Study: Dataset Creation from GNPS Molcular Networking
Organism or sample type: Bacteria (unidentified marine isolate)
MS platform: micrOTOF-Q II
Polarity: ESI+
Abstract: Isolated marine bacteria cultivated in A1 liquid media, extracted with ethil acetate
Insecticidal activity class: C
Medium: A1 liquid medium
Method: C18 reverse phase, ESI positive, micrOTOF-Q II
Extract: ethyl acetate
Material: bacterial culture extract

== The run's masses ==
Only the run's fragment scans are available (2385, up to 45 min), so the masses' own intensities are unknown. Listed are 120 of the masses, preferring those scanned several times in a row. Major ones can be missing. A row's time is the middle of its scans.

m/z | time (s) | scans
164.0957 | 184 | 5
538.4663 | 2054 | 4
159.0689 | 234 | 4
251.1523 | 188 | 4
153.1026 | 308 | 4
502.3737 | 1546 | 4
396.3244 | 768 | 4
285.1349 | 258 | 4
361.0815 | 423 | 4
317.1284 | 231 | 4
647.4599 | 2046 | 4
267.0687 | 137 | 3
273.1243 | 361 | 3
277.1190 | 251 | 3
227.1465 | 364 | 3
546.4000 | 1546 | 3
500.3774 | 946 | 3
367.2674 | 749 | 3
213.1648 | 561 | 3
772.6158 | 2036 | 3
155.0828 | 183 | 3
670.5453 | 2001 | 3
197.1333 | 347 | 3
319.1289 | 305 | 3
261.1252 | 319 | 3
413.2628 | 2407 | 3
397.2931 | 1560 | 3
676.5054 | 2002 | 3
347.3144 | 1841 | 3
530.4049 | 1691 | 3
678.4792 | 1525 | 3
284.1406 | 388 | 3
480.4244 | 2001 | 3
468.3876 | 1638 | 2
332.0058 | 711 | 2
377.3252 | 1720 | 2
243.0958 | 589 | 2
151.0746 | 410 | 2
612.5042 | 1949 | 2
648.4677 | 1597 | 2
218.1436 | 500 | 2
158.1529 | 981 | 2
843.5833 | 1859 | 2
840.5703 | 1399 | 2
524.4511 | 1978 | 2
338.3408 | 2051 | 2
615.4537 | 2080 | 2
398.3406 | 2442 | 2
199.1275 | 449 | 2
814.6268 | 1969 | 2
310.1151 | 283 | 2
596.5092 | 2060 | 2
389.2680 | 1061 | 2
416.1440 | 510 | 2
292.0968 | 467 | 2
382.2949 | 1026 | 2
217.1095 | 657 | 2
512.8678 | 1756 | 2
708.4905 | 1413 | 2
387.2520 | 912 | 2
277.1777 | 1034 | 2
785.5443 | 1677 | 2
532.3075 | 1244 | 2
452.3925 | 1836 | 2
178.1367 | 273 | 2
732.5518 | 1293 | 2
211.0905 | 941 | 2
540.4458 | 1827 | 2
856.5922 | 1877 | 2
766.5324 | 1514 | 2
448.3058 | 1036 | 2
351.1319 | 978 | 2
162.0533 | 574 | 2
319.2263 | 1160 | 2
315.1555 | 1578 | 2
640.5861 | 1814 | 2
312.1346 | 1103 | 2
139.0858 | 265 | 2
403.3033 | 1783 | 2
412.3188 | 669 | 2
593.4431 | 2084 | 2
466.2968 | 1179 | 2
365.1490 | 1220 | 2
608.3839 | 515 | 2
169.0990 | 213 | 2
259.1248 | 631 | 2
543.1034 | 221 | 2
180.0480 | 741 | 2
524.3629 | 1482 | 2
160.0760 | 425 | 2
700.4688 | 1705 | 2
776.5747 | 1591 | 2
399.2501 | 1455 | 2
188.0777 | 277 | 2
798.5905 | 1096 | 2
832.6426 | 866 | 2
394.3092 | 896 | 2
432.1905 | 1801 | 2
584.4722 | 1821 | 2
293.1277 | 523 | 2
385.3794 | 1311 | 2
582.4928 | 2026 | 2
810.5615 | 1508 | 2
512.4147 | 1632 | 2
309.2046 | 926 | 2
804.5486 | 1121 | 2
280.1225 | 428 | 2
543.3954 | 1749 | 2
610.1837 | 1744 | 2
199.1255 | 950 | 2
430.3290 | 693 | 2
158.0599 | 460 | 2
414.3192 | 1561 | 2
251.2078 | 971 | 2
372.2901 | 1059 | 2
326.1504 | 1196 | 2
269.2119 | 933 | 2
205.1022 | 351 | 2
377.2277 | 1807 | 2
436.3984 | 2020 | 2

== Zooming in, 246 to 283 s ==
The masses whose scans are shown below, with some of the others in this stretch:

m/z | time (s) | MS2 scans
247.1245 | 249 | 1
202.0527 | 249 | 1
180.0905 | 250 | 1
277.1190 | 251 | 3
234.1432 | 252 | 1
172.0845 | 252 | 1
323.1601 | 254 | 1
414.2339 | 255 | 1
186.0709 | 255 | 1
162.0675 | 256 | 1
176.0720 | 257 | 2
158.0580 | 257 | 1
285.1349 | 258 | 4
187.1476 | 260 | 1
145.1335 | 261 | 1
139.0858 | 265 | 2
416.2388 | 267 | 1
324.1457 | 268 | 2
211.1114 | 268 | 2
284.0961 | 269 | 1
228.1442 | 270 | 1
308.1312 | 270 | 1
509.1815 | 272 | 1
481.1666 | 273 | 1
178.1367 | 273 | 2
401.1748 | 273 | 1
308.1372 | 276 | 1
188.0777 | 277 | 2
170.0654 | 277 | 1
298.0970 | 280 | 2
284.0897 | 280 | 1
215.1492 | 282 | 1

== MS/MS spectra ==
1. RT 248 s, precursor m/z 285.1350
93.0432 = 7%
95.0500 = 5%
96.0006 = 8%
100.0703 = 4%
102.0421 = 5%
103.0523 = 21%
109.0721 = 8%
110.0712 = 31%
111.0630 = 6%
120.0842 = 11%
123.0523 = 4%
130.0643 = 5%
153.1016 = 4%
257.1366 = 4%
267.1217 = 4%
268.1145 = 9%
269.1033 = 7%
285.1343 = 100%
Ion formula probably C15H17N4O2+. Likely class: Carboxylic acids and derivatives. A better scan would help confirm this.
Possible structures (probability): Phe-his, NC(Cc1ccccc1)C(=O)NC(Cc1cnc[nH]1)C(=O)O as [M+H-H2O]+, p=0.24 | CYCLO(-HIS-PHE), O=C1NC(Cc2cnc[nH]2)C(=O)NC1Cc1ccccc1 as [M+H]+, p=0.23 | not listed, p=0.53
Annotated peaks: 285.1343 = C15H17N4O2+ precursor | 269.1033 = C14H13N4O2+ (CH4 lost) | 267.1217 = C15H15N4O+ (H2O lost) | 257.1366 = C14H17N4O+ (CO lost) | 153.1016 = C8H13N2O+ | 130.0643 = C9H8N+ | 110.0712 = C5H8N3+ | 93.0432 = C5H5N2+

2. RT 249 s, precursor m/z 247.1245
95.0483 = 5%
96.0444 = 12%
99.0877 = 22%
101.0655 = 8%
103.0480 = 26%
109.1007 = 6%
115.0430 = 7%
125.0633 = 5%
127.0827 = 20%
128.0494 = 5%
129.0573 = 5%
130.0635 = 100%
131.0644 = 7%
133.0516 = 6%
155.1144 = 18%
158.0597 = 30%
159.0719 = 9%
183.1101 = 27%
Low-mass fragments fit 128.0494 C9H6N+, 109.1007 C8H13+. No confident formula. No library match.

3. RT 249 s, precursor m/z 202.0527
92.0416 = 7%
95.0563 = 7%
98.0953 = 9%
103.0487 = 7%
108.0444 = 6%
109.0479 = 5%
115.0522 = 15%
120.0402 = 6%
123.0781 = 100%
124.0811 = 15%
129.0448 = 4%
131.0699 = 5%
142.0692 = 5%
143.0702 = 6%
Low-mass fragments fit 143.0702 C7H11O3+, 98.0953 C6H12N+. No confident formula. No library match.

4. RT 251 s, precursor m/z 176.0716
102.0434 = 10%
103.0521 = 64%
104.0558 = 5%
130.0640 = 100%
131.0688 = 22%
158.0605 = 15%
Neutral losses: H2O to 158.0605. No confident formula. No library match.

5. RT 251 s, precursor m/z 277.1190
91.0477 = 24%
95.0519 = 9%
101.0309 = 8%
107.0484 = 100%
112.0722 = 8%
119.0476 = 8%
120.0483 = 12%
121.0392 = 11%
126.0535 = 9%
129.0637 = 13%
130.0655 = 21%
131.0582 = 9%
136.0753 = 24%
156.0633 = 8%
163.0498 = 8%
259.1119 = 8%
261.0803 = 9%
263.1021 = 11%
Ion C14H17N2O4+, likely [M+H]+ of C14H16N2O4; structure open.
Annotated peaks: 263.1021 = C13H15N2O4+ (CH2 lost) | 163.0498 = C8H7N2O2+ | 136.0753 = C8H10NO+ | 130.0655 = C9H8N+ | 126.0535 = C6H8NO2+ | 121.0392 = C6H5N2O+ | 119.0476 = C8H7O+ | 107.0484 = C7H7O+

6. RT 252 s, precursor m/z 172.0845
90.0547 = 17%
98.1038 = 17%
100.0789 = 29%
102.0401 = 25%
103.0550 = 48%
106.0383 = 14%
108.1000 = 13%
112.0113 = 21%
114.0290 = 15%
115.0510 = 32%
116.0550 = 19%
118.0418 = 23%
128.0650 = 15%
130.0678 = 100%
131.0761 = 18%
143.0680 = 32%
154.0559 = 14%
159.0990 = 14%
Low-mass fragments fit 103.0550 C8H7+. No confident formula. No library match.

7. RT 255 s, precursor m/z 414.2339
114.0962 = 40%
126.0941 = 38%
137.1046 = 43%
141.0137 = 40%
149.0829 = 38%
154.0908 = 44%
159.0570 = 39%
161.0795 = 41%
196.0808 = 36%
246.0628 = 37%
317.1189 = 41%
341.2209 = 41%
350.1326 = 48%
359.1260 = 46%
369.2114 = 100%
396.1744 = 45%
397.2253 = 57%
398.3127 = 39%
Neutral losses: CH3NO to 369.2114. No confident formula. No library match.

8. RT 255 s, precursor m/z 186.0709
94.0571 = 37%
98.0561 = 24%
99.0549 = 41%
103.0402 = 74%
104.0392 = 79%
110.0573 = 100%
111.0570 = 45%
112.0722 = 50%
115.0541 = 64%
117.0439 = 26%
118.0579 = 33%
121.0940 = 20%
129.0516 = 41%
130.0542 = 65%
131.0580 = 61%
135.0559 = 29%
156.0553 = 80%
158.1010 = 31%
Low-mass fragments fit 99.0549 C4H7N2O+. No confident formula. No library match.

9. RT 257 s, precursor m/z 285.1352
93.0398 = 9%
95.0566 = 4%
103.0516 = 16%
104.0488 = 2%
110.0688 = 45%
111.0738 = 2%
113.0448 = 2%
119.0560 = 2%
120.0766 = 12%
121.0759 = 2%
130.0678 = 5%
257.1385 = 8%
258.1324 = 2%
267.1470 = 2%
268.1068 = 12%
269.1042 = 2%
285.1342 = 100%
Ion formula probably C15H17N4O2+.

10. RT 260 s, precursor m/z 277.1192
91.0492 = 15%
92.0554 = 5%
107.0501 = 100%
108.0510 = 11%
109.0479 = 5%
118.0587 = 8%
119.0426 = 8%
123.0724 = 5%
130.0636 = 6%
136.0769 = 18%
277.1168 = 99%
Ion formula probably C14H17N2O4+. A better scan would help confirm this.

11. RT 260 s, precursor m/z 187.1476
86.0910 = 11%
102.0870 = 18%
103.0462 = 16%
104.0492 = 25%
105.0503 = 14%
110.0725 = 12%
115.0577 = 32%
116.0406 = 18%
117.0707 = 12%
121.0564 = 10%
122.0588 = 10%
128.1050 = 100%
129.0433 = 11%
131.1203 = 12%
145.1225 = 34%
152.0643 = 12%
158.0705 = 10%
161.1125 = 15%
No confident formula. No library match.

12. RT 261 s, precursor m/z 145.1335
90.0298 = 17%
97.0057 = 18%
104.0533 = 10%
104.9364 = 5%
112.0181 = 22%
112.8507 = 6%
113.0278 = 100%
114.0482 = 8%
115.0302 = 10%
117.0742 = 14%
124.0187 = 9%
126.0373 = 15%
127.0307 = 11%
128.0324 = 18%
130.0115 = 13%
Ion formula C7H17N2O+; adduct and structure open. Some main peaks are unassigned, so the spectrum may be mixed.

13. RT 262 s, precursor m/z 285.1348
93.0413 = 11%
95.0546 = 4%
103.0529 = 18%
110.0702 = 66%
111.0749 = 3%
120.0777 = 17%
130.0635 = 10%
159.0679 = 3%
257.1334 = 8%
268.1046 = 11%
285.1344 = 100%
Ion formula probably C15H17N4O2+.
Annotated peaks: 285.1344 = C15H17N4O2+ precursor | 130.0635 = C9H8N+ | 110.0702 = C5H8N3+ | 103.0529 = C8H7+

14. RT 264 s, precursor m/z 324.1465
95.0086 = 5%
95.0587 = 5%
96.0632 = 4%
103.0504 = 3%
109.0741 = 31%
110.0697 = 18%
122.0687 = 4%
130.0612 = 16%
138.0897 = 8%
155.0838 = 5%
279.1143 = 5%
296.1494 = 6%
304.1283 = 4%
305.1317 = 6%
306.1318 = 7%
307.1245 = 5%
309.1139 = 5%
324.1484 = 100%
Neutral losses: CO to 296.1494. No confident formula. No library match.

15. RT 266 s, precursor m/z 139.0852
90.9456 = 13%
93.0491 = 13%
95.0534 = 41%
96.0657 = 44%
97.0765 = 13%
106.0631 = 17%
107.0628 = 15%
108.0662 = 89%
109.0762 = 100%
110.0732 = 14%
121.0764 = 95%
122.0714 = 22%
Low-mass fragments fit 109.0762 C6H9N2+, 97.0765 C5H9N2+. No confident formula. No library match.

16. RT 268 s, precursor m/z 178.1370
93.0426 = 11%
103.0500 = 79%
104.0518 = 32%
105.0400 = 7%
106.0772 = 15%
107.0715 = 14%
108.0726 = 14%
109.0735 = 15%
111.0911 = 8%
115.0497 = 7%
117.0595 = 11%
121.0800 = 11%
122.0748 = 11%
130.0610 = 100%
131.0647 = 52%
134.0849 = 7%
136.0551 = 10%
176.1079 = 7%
Neutral losses: C4H8 to 122.0748. No confident formula. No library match.

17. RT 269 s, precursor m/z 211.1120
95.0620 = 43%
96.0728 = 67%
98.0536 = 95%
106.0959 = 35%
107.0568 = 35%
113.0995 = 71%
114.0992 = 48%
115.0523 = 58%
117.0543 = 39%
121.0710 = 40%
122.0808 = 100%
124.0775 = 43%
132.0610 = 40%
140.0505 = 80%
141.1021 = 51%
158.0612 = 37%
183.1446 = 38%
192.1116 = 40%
Low-mass fragments fit 122.0808 C4H12NO3+. No confident formula. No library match.

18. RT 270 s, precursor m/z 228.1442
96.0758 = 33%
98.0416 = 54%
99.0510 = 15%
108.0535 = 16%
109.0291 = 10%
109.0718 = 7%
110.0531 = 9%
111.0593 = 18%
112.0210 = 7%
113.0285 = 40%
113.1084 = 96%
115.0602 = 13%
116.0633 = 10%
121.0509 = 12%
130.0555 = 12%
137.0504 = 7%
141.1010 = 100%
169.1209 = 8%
No confident formula. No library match.

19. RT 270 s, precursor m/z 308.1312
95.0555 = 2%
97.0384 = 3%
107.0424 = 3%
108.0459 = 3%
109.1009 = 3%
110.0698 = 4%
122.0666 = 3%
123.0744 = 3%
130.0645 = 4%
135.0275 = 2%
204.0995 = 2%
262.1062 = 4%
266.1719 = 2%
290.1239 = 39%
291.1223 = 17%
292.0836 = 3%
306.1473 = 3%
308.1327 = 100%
Low-mass fragments fit 130.0645 C9H8N+, 109.1009 C8H13+. No confident formula. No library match.

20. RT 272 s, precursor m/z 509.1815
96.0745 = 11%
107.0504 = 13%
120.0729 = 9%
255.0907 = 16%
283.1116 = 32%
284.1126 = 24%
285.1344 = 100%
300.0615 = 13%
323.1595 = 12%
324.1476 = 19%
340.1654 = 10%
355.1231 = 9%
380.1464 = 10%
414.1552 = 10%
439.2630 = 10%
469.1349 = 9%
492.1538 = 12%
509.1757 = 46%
Neutral losses: NH3 to 492.1538. No confident formula. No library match.

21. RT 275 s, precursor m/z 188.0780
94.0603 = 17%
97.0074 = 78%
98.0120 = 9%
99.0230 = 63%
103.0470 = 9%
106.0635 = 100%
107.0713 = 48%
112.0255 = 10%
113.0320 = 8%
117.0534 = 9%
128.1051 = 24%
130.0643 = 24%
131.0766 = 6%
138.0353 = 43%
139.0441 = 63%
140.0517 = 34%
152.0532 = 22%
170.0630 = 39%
Low-mass fragments fit 117.0534 C5H9O3+. No confident formula. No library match.

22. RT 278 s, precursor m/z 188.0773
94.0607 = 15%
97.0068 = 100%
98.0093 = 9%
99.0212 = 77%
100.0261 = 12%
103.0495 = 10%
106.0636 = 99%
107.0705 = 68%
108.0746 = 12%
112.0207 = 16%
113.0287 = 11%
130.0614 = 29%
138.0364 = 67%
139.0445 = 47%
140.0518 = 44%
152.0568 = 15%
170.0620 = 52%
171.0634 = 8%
No confident formula. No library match.

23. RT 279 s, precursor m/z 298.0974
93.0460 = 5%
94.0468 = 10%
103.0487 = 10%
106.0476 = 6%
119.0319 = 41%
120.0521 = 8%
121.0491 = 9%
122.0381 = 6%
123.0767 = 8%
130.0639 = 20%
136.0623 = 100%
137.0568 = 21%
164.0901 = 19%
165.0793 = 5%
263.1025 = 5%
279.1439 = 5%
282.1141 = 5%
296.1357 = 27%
Ion C11H16N5O3S+, likely [M+H]+ of C11H15N5O3S; structure open. A better scan would help confirm this.
Annotated peaks: 137.0568 = C6H7N3O+• | 130.0639 = C9H8N+ | 123.0767 = C3H11N2O3+ | 121.0491 = C5H5N4+ | 103.0487 = C3H7N2O2+

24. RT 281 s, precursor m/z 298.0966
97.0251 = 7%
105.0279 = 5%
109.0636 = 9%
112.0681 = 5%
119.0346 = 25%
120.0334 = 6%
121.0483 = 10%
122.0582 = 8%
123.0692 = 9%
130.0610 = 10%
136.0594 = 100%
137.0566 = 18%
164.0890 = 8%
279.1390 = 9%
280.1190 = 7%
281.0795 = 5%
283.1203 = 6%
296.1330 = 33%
Ion C11H16N5O3S+, likely [M+H]+ of C11H15N5O3S; structure open.
Annotated peaks: 137.0566 = C6H7N3O+• | 130.0610 = C4H8N3O2+ | 119.0346 = C5H3N4+ | 109.0636 = C7H9O+ | 105.0279 = C2H5N2O3+

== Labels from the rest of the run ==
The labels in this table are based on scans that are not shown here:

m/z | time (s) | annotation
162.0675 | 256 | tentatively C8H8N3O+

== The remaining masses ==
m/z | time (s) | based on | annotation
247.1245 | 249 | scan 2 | unassigned
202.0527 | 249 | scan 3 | unassigned
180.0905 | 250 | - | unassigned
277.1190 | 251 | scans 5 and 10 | probably C14H16N2O4 [M+H]+
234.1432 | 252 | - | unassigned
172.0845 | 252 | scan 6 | unassigned
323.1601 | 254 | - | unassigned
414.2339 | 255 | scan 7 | unassigned
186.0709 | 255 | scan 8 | unassigned
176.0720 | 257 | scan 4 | unassigned
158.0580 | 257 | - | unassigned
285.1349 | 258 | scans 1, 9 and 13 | tentatively C15H17N4O2+
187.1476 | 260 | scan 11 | unassigned
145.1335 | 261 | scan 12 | probably C7H17N2O+ (the spectrum may be mixed)
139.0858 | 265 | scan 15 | unassigned
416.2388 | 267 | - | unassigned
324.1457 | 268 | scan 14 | unassigned
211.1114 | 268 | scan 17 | unassigned
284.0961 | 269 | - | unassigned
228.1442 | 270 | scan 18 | unassigned
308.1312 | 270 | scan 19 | unassigned
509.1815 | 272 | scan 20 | unassigned
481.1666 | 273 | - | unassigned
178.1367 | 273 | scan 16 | unassigned
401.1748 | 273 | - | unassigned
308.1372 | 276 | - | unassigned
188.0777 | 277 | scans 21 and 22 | unassigned
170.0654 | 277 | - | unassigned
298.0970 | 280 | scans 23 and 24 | probably C11H15N5O3S [M+H]+
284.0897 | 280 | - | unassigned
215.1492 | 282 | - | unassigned